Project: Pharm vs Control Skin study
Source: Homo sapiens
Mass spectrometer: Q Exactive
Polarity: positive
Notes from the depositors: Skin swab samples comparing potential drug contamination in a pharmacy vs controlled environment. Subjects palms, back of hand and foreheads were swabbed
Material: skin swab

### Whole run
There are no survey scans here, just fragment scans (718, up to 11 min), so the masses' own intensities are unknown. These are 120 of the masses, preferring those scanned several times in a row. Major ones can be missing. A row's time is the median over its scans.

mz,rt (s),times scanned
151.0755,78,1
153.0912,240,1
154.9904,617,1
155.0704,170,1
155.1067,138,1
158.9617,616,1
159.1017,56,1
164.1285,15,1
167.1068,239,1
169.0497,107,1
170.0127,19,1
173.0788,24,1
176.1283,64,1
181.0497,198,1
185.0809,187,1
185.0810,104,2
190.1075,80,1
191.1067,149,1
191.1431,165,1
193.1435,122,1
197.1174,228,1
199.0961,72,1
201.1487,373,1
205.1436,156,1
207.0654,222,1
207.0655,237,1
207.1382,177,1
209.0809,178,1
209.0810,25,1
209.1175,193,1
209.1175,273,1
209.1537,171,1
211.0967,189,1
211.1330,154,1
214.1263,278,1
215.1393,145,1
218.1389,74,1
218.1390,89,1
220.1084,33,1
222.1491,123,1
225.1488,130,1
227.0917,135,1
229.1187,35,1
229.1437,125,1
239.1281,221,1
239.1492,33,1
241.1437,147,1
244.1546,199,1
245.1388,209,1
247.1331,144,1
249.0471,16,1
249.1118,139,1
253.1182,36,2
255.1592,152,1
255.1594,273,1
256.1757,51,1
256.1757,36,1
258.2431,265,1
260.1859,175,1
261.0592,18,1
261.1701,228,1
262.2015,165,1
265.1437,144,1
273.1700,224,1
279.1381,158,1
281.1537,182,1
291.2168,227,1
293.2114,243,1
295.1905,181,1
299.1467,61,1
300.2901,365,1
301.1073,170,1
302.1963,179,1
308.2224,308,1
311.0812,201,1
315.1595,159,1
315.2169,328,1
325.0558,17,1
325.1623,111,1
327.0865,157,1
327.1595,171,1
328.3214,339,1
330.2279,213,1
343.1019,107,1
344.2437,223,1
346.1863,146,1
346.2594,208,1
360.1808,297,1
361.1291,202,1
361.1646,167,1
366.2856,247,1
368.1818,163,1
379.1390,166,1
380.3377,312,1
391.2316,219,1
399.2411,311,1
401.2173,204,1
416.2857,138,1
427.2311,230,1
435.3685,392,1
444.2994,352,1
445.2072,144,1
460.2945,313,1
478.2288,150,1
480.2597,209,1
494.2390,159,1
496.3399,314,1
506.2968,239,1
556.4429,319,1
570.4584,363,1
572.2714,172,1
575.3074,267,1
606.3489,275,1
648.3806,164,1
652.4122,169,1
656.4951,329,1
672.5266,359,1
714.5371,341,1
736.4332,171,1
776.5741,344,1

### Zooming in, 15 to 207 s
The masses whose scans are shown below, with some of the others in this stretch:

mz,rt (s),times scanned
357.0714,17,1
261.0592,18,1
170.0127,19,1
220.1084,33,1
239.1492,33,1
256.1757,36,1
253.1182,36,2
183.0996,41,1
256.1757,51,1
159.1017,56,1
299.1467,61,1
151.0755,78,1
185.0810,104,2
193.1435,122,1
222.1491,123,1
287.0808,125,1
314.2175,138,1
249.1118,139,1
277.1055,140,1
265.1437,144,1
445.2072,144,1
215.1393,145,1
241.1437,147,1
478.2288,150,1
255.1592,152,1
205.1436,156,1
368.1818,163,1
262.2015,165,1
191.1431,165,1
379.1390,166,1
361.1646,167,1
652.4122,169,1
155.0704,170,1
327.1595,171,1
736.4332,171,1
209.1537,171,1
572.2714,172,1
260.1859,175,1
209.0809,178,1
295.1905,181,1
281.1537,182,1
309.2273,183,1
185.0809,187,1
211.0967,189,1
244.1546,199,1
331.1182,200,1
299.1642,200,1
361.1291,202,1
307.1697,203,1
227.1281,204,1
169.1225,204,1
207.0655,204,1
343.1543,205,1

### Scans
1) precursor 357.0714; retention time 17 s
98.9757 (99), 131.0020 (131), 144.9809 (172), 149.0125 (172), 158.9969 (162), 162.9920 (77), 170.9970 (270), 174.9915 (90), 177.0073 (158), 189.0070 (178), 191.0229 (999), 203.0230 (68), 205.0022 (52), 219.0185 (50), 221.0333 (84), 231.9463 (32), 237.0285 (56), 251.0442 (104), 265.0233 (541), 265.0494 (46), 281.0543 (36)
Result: Likely metal adduct ion. (p = 0.77)

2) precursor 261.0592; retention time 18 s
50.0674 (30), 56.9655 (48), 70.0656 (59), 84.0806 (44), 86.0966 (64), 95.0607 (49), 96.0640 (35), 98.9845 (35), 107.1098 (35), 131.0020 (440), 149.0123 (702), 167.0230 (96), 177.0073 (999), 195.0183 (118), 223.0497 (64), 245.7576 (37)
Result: Low-mass fragments fit 70.0656 C4H8N+. Formula: undetermined. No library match.

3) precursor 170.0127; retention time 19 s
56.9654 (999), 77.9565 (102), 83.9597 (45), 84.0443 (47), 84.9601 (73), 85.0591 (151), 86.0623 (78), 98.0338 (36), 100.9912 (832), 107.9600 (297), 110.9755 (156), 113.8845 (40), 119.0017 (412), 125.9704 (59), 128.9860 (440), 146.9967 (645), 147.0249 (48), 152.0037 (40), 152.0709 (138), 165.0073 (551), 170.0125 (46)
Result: Reads as calcium adduct ion (CaC5H8NO3+). (p = 0.88)

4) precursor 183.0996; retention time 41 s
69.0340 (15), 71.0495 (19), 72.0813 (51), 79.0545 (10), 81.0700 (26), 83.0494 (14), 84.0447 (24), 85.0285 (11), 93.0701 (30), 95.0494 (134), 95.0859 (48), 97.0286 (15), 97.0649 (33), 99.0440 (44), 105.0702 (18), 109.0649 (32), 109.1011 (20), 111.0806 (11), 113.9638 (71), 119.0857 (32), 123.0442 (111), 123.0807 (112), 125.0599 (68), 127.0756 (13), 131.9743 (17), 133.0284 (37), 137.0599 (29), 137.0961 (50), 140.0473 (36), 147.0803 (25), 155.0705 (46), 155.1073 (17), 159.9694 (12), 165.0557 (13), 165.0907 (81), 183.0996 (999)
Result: Best ion formula, uncertain: C6H11N6O+. A better scan would help confirm this.

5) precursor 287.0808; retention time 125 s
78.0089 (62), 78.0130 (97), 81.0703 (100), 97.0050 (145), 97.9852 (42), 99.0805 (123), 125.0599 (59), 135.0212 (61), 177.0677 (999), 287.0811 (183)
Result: [M+H]+ of C9H20O6P2, probably CCC1(COP(C)(=O)OC)COP(C)(=O)OC1. (p = 0.76). Likely class: Organooxygen compounds.
Peak assignments:
- 81.0703 = C6H9+
- 97.0050 = CH6O3P+ (C8H15O3P lost)
- 99.0805 = C6H11O+ (C3H10O5P2 lost)
- 125.0599 = C7H9O2+
- 135.0212 = C4H8O3P+ (C5H13O3P lost)
- 177.0677 = C7H14O3P+ (piece *CC1(CC)COP(C)(=O)OC1)
- 287.0811 = C9H21O6P2+ (precursor)
Candidates for C9H20O6P2 [M+H]+, with the chance of each:
- CCC1(COP(C)(=O)OC)COP(C)(=O)OC1: 0.76
- not listed: 0.24

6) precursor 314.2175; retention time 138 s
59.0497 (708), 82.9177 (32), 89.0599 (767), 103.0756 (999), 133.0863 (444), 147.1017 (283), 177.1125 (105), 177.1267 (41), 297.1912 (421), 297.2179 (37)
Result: [M+NH4]+ of C13H28O7, probably hexaethylene glycol monomethyl ether, COCCOCCOCCOCCOCCOCCO. (p = 0.78). Likely class: Organooxygen compounds.
Peak assignments:
- 59.0497 = C3H7O+
- 89.0599 = C4H9O2+
- 103.0756 = C5H11O2+ (piece *CCOCCOC)
- 133.0863 = C6H13O3+
- 147.1017 = C7H15O3+ (piece *CCOCCOCCOC)
- 297.1912 = C13H29O7+ (NH3 lost)
Candidates for C13H28O7 [M+NH4]+, with the chance of each:
- hexaethylene glycol monomethyl ether, COCCOCCOCCOCCOCCOCCO: 0.78
- not listed: 0.22

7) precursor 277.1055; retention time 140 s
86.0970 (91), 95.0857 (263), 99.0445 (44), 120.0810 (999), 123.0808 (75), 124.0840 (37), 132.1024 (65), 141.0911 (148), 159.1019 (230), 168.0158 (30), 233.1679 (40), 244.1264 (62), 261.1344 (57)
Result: Low-mass fragments fit 159.1019 C8H15O3+, 141.0911 C8H13O2+, 132.1024 C6H14NO2+, 123.0808 C8H11O+, 120.0810 C8H10N+, 95.0857 C7H11+, 86.0970 C5H12N+. Formula: undetermined. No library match.

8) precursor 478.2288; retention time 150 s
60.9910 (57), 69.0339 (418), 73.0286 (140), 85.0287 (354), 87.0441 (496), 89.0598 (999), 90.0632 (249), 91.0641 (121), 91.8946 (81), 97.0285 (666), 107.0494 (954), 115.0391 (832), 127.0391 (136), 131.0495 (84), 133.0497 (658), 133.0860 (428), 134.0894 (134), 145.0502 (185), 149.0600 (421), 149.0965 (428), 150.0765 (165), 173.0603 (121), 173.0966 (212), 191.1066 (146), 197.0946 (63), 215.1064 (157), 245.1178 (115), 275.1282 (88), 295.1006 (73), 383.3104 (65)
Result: [M+NH4]+ of C21H32O11; a weak lead is CC(CCc1ccc(O)cc1)OC1OC(COC2OCC(O)(CO)C2O)C(O)C(O)C1O or something close to it. (p = 0.60). Likely class: Fatty Acyls.
Peak assignments:
- 69.0339 = C4H5O+
- 73.0286 = C3H5O2+
- 85.0287 = C4H5O2+
- 87.0441 = C4H7O2+
- 89.0598 = C4H9O2+
- 97.0285 = C5H5O2+
- 107.0494 = C7H7O+
- 115.0391 = C5H7O3+
- 127.0391 = C6H7O3+
- 131.0495 = C9H7O+
- 133.0497 = C5H9O4+
- 133.0860 = C6H13O3+
- 145.0502 = C6H9O4+
- 149.0600 = C9H9O2+
- 149.0965 = C10H13O+
- 150.0765 = C5H12NO4+
- 173.0603 = C11H9O2+
- 173.0966 = C12H13O+
- 191.1066 = C12H15O2+
- 215.1064 = C14H15O2+
- 245.1178 = C15H17O3+

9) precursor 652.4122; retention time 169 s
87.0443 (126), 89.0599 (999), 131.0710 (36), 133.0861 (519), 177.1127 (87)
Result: [M+NH4]+ of C28H58O15, probably HO-PEG14-OH, OCCOCCOCCOCCOCCOCCOCCOCCOCCOCCOCCOCCOCCOCCO. (p = 0.86). Likely class: Organooxygen compounds.
Peak assignments:
- 87.0443 = C4H7O2+
- 89.0599 = C4H9O2+ (piece *CCOCCO)
- 133.0861 = C6H13O3+ (piece *CCOCCOCCO)
- 177.1127 = C8H17O4+ (piece *CCOCCOCCOCCO)
Candidates for C28H58O15 [M+NH4]+, with the chance of each:
- HO-PEG14-OH, OCCOCCOCCOCCOCCOCCOCCOCCOCCOCCOCCOCCOCCOCCO: 0.86
- not listed: 0.14

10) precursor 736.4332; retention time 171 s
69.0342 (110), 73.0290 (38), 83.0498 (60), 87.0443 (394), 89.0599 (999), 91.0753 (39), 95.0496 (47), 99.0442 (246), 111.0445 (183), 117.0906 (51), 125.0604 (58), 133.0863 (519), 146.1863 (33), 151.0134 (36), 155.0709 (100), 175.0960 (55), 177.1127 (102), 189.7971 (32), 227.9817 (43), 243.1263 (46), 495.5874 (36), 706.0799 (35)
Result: C32H66NO17+; most likely C32H62O17 as [M+NH4]+. No structure assigned. (p = 0.86).
Peak assignments:
- 69.0342 = C4H5O+
- 83.0498 = C5H7O+
- 87.0443 = C4H7O2+
- 89.0599 = C4H9O2+
- 95.0496 = C6H7O+
- 99.0442 = C5H7O2+
- 111.0445 = C6H7O2+
- 117.0906 = C6H13O2+
- 125.0604 = C7H9O2+
- 133.0863 = C6H13O3+
- 155.0709 = C8H11O3+
- 175.0960 = C8H15O4+
- 177.1127 = C8H17O4+
Candidates for C32H62O17 [M+NH4]+, with the chance of each:
- OCCOCCOCCOCCOCCOCCOCCOC1COC2C(OCCOCCOCCOCCOCCOCCO)COC12 (in silico): 0.12
- not listed: 0.88

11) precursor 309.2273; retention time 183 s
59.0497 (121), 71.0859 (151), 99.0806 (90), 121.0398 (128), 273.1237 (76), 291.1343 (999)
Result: C15H33O6+; most likely C15H32O6 as [M+H]+. No structure assigned. Much of the strong signal is not assigned to this ion.

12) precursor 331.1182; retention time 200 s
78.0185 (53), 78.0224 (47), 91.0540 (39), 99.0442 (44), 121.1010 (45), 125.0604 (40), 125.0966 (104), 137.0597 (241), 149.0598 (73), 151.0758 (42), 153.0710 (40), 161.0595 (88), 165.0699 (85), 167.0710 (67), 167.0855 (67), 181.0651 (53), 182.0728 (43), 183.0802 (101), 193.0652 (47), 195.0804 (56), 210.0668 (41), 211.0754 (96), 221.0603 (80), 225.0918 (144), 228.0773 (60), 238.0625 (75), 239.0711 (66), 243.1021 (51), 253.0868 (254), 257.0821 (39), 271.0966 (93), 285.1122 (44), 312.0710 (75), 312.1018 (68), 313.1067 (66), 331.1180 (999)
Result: C18H19O6+; most likely C18H18O6 as [M+H]+. No structure assigned. (p = 0.72).
Peak assignments:
- 91.0540 = C7H7+
- 99.0442 = C5H7O2+
- 121.1010 = C9H13+
- 125.0604 = C7H9O2+
- 125.0966 = C8H13O+
- 137.0597 = C8H9O2+ (C10H10O4 lost)
- 149.0598 = C9H9O2+ (C9H10O4 lost)
- 151.0758 = C9H11O2+ (C9H8O4 lost)
- 153.0710 = C12H9+ (C6H10O6 lost)
- 161.0595 = C10H9O2+ (C8H10O4 lost)
- 165.0699 = C13H9+ (C5H10O6 lost)
- 167.0710 = C9H11O3+ (C9H8O3 lost)
- 167.0855 = C13H11+ (C5H8O6 lost)
- 181.0651 = C13H9O+ (C5H10O5 lost)
- 182.0728 = C13H10O+•
- 183.0802 = C13H11O+ (C5H8O5 lost)
- 193.0652 = C14H9O+ (C4H10O5 lost)
- 195.0804 = C14H11O+ (C4H8O5 lost)
- 211.0754 = C14H11O2+ (C4H8O4 lost)
- 221.0603 = C15H9O2+
- 225.0918 = C15H13O2+ (C3H6O4 lost)
- 238.0625 = C15H10O3+•
- 239.0711 = C15H11O3+ (C3H8O3 lost)
- 243.1021 = C15H15O3+ (C3H4O3 lost)
- 253.0868 = C16H13O3+ (C2H6O3 lost)
- 257.0821 = C15H13O4+ (C3H6O2 lost)
- 271.0966 = C16H15O4+ (C2H4O2 lost)
- 285.1122 = C17H17O4+ (CH2O2 lost)
- 313.1067 = C18H17O5+ (H2O lost)
- 331.1180 = C18H19O6+ (precursor)

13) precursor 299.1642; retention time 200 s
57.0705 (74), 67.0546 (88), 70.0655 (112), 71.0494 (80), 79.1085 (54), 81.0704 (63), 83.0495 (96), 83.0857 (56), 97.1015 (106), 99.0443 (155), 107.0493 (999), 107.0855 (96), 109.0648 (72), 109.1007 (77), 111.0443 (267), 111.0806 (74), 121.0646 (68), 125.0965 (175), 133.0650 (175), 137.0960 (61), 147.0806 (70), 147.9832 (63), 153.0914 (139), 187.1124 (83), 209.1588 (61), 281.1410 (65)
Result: Low-mass fragments fit 153.0914 C9H13O2+, 137.0960 C9H13O+, 125.0965 C8H13O+, 121.0646 C8H9O+, 111.0806 C7H11O+, 111.0443 C6H7O2+, 109.0648 C7H9O+, 107.0855 C8H11+, 107.0493 C7H7O+, 99.0443 C5H7O2+, 97.1015 C7H13+, 83.0857 C6H11+, 83.0495 C5H7O+, 81.0704 C6H9+, 71.0494 C4H7O+, 70.0655 C4H8N+, 67.0546 C5H7+. Formula: undetermined. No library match.

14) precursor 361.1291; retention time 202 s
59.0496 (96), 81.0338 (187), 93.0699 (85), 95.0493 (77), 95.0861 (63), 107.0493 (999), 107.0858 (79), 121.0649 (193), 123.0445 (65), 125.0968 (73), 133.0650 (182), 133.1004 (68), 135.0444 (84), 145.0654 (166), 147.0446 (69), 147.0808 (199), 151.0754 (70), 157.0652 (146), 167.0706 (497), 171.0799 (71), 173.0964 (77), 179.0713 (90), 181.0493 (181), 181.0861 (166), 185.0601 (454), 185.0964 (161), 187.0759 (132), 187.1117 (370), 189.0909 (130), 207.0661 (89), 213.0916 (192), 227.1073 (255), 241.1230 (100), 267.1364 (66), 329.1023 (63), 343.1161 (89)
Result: C19H21O7+; most likely C19H20O7 as [M+H]+. No structure assigned. (p = 0.83).
Peak assignments:
- 59.0496 = C3H7O+
- 81.0338 = C5H5O+
- 93.0699 = C7H9+
- 95.0493 = C6H7O+
- 95.0861 = C7H11+
- 107.0493 = C7H7O+
- 107.0858 = C8H11+
- 121.0649 = C8H9O+
- 123.0445 = C7H7O2+
- 125.0968 = C8H13O+
- 133.0650 = C9H9O+
- 133.1004 = C10H13+
- 135.0444 = C8H7O2+
- 145.0654 = C10H9O+
- 147.0446 = C9H7O2+
- 147.0808 = C10H11O+
- 151.0754 = C9H11O2+
- 157.0652 = C11H9O+
- 167.0706 = C9H11O3+ (C10H10O4 lost)
- 171.0799 = C12H11O+ (C7H10O6 lost)
- 173.0964 = C12H13O+ (C7H8O6 lost)
- 179.0713 = C10H11O3+ (C9H10O4 lost)
- 181.0493 = C9H9O4+ (C10H12O3 lost)
- 181.0861 = C10H13O3+ (C9H8O4 lost)
- 185.0601 = C12H9O2+ (C7H12O5 lost)
- 185.0964 = C13H13O+ (C6H8O6 lost)
- 187.0759 = C12H11O2+ (C7H10O5 lost)
- 187.1117 = C13H15O+ (C6H6O6 lost)
- 189.0909 = C12H13O2+ (C7H8O5 lost)
- 207.0661 = C11H11O4+ (C8H10O3 lost)
- 213.0916 = C14H13O2+ (C5H8O5 lost)
- 227.1073 = C15H15O2+ (C4H6O5 lost)
- 241.1230 = C16H17O2+ (C3H4O5 lost)
- 329.1023 = C18H17O6+ (CH4O lost)

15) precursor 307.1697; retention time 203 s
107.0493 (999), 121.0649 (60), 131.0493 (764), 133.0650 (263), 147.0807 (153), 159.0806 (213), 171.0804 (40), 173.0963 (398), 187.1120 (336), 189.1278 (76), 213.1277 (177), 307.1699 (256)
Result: Composition C21H23O2+; not identified further. (p = 0.98).
Peak assignments:
- 107.0493 = C7H7O+
- 121.0649 = C8H9O+ (C13H14O lost)
- 131.0493 = C9H7O+ (C12H16O lost)
- 133.0650 = C9H9O+ (C12H14O lost)
- 147.0807 = C10H11O+ (C11H12O lost)
- 159.0806 = C11H11O+ (C10H12O lost)
- 171.0804 = C12H11O+ (C9H12O lost)
- 173.0963 = C12H13O+ (C9H10O lost)
- 187.1120 = C13H15O+ (C8H8O lost)
- 189.1278 = C13H17O+ (C8H6O lost)
- 213.1277 = C15H17O+ (C6H6O lost)
- 307.1699 = C21H23O2+ (precursor)

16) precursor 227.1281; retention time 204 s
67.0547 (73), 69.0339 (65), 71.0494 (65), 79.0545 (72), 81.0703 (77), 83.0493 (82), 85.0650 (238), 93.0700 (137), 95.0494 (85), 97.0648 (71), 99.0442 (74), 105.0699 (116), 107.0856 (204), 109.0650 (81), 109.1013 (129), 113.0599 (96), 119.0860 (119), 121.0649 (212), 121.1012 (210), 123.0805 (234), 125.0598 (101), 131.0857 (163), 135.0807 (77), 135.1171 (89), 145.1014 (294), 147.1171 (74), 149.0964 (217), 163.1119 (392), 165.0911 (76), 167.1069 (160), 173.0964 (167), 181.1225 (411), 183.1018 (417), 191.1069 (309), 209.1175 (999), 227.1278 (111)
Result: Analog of 2-((1S)-1-Hydroxypentyl)-4-methoxy-2,3-dihydropyran-6-one (CCCCC(O)C1CC(OC)=CC(=O)O1); mass difference +12.0000, +C. Ion C12H19O4+, neutral C12H18O4. The link is tentative.
Peak assignments:
- 67.0547 = C5H7+ (C7H12O4 lost)
- 69.0339 = C4H5O+ (C8H14O3 lost)
- 71.0494 = C4H7O+ (C8H12O3 lost)
- 79.0545 = C6H7+ (C6H12O4 lost)
- 81.0703 = C6H9+ (C6H10O4 lost)
- 83.0493 = C5H7O+ (C7H12O3 lost)
- 85.0650 = C5H9O+ (C7H10O3 lost)
- 93.0700 = C7H9+ (C5H10O4 lost)
- 95.0494 = C6H7O+ (C6H12O3 lost)
- 97.0648 = C6H9O+ (C6H10O3 lost)
- 105.0699 = C8H9+ (C4H10O4 lost)
- 107.0856 = C8H11+ (C4H8O4 lost)
- 109.0650 = C7H9O+ (C5H10O3 lost)
- 109.1013 = C8H13+ (C4H6O4 lost)
- 113.0599 = C6H9O2+ (C6H10O2 lost)
- 119.0860 = C9H11+ (C3H8O4 lost)
- 121.0649 = C8H9O+ (C4H10O3 lost)
- 121.1012 = C9H13+ (C3H6O4 lost)
- 123.0805 = C8H11O+ (C4H8O3 lost)
- 125.0598 = C7H9O2+ (C5H10O2 lost)
- 131.0857 = C10H11+
- 135.0807 = C9H11O+ (C3H8O3 lost)
- 149.0964 = C10H13O+ (C2H6O3 lost)
- 163.1119 = C11H15O+ (CH2O2 + H2O lost)
- 165.0911 = C10H13O2+ (C2H6O2 lost)
- 167.1069 = C10H15O2+ (C2H4O2 lost)
- 181.1225 = C11H17O2+ (CH2O2 lost)
- 183.1018 = C10H15O3+ (C2H4O lost)
- 191.1069 = C12H15O2+ (2 H2O lost)
- 209.1175 = C12H17O3+ (H2O lost)
- 227.1278 = C12H19O4+ (precursor)

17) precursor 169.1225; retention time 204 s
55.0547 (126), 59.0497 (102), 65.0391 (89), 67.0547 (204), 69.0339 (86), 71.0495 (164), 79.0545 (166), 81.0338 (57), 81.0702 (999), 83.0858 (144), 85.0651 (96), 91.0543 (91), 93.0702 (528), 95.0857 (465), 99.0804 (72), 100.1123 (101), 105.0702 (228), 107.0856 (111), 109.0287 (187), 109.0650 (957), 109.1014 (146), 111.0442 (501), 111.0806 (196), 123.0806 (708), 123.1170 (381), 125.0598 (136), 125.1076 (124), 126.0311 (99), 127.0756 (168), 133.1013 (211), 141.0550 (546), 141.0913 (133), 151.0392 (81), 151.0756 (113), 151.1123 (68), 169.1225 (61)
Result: C10H17O2+; most likely C10H16O2 as [M+H]+. No structure assigned. (p = 0.95).
Peak assignments:
- 55.0547 = C4H7+ (C6H10O2 lost)
- 59.0497 = C3H7O+ (C7H10O lost)
- 65.0391 = C5H5+ (C5H12O2 lost)
- 67.0547 = C5H7+ (C5H10O2 lost)
- 69.0339 = C4H5O+ (C6H12O lost)
- 71.0495 = C4H7O+ (C6H10O lost)
- 79.0545 = C6H7+ (C4H10O2 lost)
- 81.0338 = C5H5O+ (C5H12O lost)
- 81.0702 = C6H9+ (C4H8O2 lost)
- 83.0858 = C6H11+ (C4H6O2 lost)
- 85.0651 = C5H9O+ (C5H8O lost)
- 91.0543 = C7H7+
- 93.0702 = C7H9+ (C3H8O2 lost)
- 95.0857 = C7H11+ (C3H6O2 lost)
- 99.0804 = C6H11O+ (C4H6O lost)
- 105.0702 = C8H9+
- 107.0856 = C8H11+ (C2H6O2 lost)
- 109.0650 = C7H9O+ (C3H8O lost)
- 109.1014 = C8H13+ (C2H4O2 lost)
- 111.0442 = C6H7O2+ (C4H10 lost)
- 111.0806 = C7H11O+ (C3H6O lost)
- 123.0806 = C8H11O+ (C2H6O lost)
- 123.1170 = C9H15+ (CH2O2 lost)
- 125.0598 = C7H9O2+ (C3H8 lost)
- 127.0756 = C7H11O2+ (C3H6 lost)
- 133.1013 = C10H13+ (2 H2O lost)
- 141.0913 = C8H13O2+ (C2H4 lost)
- 151.1123 = C10H15O+ (H2O lost)
- 169.1225 = C10H17O2+ (precursor)

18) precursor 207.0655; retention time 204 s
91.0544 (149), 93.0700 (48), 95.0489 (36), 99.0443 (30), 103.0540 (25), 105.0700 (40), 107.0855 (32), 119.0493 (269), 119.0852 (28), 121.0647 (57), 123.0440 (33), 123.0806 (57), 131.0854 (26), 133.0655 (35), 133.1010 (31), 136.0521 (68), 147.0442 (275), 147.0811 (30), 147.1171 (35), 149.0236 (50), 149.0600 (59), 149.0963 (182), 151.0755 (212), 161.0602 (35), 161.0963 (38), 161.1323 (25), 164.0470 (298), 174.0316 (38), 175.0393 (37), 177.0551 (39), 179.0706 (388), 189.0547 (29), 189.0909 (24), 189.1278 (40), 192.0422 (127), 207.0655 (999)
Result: Composition C11H11O4+; not identified further. (p = 1.00).
Peak assignments:
- 91.0544 = C7H7+ (C4H4O4 lost)
- 93.0700 = C7H9+ (C4H2O4 lost)
- 95.0489 = C6H7O+ (C5H4O3 lost)
- 99.0443 = C5H7O2+ (C6H4O2 lost)
- 103.0540 = C8H7+ (C3H4O4 lost)
- 105.0700 = C8H9+ (C3H2O4 lost)
- 107.0855 = C8H11+ (C3O4 lost)
- 119.0493 = C8H7O+ (C3H4O3 lost)
- 119.0852 = C9H11+ (C2O4 lost)
- 121.0647 = C8H9O+ (C3H2O3 lost)
- 123.0440 = C7H7O2+ (C4H4O2 lost)
- 123.0806 = C8H11O+ (C3O3 lost)
- 133.0655 = C9H9O+ (C2H2O3 lost)
- 136.0521 = C8H8O2+•
- 147.0442 = C9H7O2+ (C2H4O2 lost)
- 149.0236 = C8H5O3+ (C3H6O lost)
- 149.0600 = C9H9O2+ (C2H2O2 lost)
- 151.0755 = C9H11O2+ (C2O2 lost)
- 161.0602 = C10H9O2+ (CH2O2 lost)
- 164.0470 = C9H8O3+•
- 175.0393 = C10H7O3+ (CH4O lost)
- 177.0551 = C10H9O3+ (CH2O lost)
- 179.0706 = C10H11O3+ (CO lost)
- 189.0547 = C11H9O3+ (H2O lost)
- 192.0422 = C10H8O4+•
- 207.0655 = C11H11O4+ (precursor)

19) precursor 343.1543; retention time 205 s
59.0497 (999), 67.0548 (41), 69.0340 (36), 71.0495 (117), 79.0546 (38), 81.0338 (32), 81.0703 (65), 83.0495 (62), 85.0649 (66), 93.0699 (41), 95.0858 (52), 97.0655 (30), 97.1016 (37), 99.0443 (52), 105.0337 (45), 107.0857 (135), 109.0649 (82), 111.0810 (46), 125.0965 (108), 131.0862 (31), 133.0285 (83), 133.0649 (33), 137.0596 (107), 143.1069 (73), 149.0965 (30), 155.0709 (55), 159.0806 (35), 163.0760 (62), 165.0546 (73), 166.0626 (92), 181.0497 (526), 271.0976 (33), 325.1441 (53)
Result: Best ion formula, uncertain: C20H23O5+. (p = 0.77).
Peak assignments:
- 59.0497 = C3H7O+
- 67.0548 = C5H7+
- 71.0495 = C4H7O+
- 81.0703 = C6H9+
- 83.0495 = C5H7O+
- 85.0649 = C5H9O+
- 93.0699 = C7H9+
- 95.0858 = C7H11+
- 99.0443 = C5H7O2+
- 105.0337 = C7H5O+
- 107.0857 = C8H11+
- 109.0649 = C7H9O+
- 111.0810 = C7H11O+
- 125.0965 = C8H13O+
- 133.0285 = C8H5O2+
- 137.0596 = C8H9O2+
- 143.1069 = C8H15O2+
- 155.0709 = C8H11O3+ (C12H12O2 lost)
- 163.0760 = C10H11O2+ (C10H12O3 lost)
- 165.0546 = C9H9O3+ (C11H14O2 lost)
- 181.0497 = C9H9O4+ (C11H14O lost)
- 325.1441 = C20H21O4+ (H2O lost)

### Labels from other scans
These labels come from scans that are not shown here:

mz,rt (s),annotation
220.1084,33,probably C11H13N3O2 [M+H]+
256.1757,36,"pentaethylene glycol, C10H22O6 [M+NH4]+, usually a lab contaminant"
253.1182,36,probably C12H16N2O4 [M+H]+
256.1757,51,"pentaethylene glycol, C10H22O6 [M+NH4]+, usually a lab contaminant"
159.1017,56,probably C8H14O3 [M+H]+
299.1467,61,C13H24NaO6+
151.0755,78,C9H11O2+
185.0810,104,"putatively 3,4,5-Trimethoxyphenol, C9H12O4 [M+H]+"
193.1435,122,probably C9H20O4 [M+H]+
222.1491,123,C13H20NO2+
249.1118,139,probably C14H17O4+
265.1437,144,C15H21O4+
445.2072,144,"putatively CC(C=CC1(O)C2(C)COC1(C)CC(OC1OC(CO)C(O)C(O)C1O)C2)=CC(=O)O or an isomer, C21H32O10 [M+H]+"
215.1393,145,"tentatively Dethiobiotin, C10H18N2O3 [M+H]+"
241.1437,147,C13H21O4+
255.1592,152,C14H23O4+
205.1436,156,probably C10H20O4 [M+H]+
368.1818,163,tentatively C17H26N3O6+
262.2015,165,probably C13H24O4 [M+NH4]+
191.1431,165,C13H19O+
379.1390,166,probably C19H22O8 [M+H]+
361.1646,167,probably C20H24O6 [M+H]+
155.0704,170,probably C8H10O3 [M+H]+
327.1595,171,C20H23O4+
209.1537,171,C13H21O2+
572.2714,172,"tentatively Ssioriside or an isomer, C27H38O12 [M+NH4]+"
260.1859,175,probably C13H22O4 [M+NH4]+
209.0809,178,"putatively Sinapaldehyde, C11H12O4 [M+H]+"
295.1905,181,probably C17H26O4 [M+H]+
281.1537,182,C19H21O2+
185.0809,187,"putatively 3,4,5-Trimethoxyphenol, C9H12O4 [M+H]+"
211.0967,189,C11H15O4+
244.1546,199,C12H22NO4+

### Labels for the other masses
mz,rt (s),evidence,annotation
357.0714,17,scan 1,probably a metal adduct ion
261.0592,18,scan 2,unassigned
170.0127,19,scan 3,probably a calcium adduct ion
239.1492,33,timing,"probably [M+H]+ of the molecule that gives 256.1757 (pentaethylene glycol), usually a lab contaminant"
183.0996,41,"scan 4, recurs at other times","tentatively C6H11N6O+ (perhaps background, or a peak's tail)"
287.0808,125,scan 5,"likely CCC1(COP(C)(=O)OC)COP(C)(=O)OC1, C9H20O6P2 [M+H]+, usually a lab contaminant"
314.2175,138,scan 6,"likely hexaethylene glycol monomethyl ether, C13H28O7 [M+NH4]+, usually a lab contaminant"
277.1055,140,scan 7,unassigned
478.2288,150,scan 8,"tentatively CC(CCc1ccc(O)cc1)OC1OC(COC2OCC(O)(CO)C2O)C(O)C(O)C1O or an isomer, C21H32O11 [M+NH4]+"
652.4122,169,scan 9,"likely HO-PEG14-OH, C28H58O15 [M+NH4]+, usually a lab contaminant"
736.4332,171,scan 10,"probably C32H62O17 [M+NH4]+, in a PEG-type series, so probably a contaminant"
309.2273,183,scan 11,probably C15H32O6 [M+H]+ (the spectrum may be mixed)
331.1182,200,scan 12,probably C18H18O6 [M+H]+
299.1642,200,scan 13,unassigned
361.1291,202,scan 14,probably C19H20O7 [M+H]+
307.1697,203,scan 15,C21H23O2+
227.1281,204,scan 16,C12H19O4+
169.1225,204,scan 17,probably C10H16O2 [M+H]+
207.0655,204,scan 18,C11H11O4+
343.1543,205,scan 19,tentatively C20H23O5+

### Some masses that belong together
- At 36 s, 2 masses probably come from one molecule, pentaethylene glycol (C10H22O6), usually a lab contaminant: 256.1757 [M+NH4]+ and 239.1492 [M+H]+.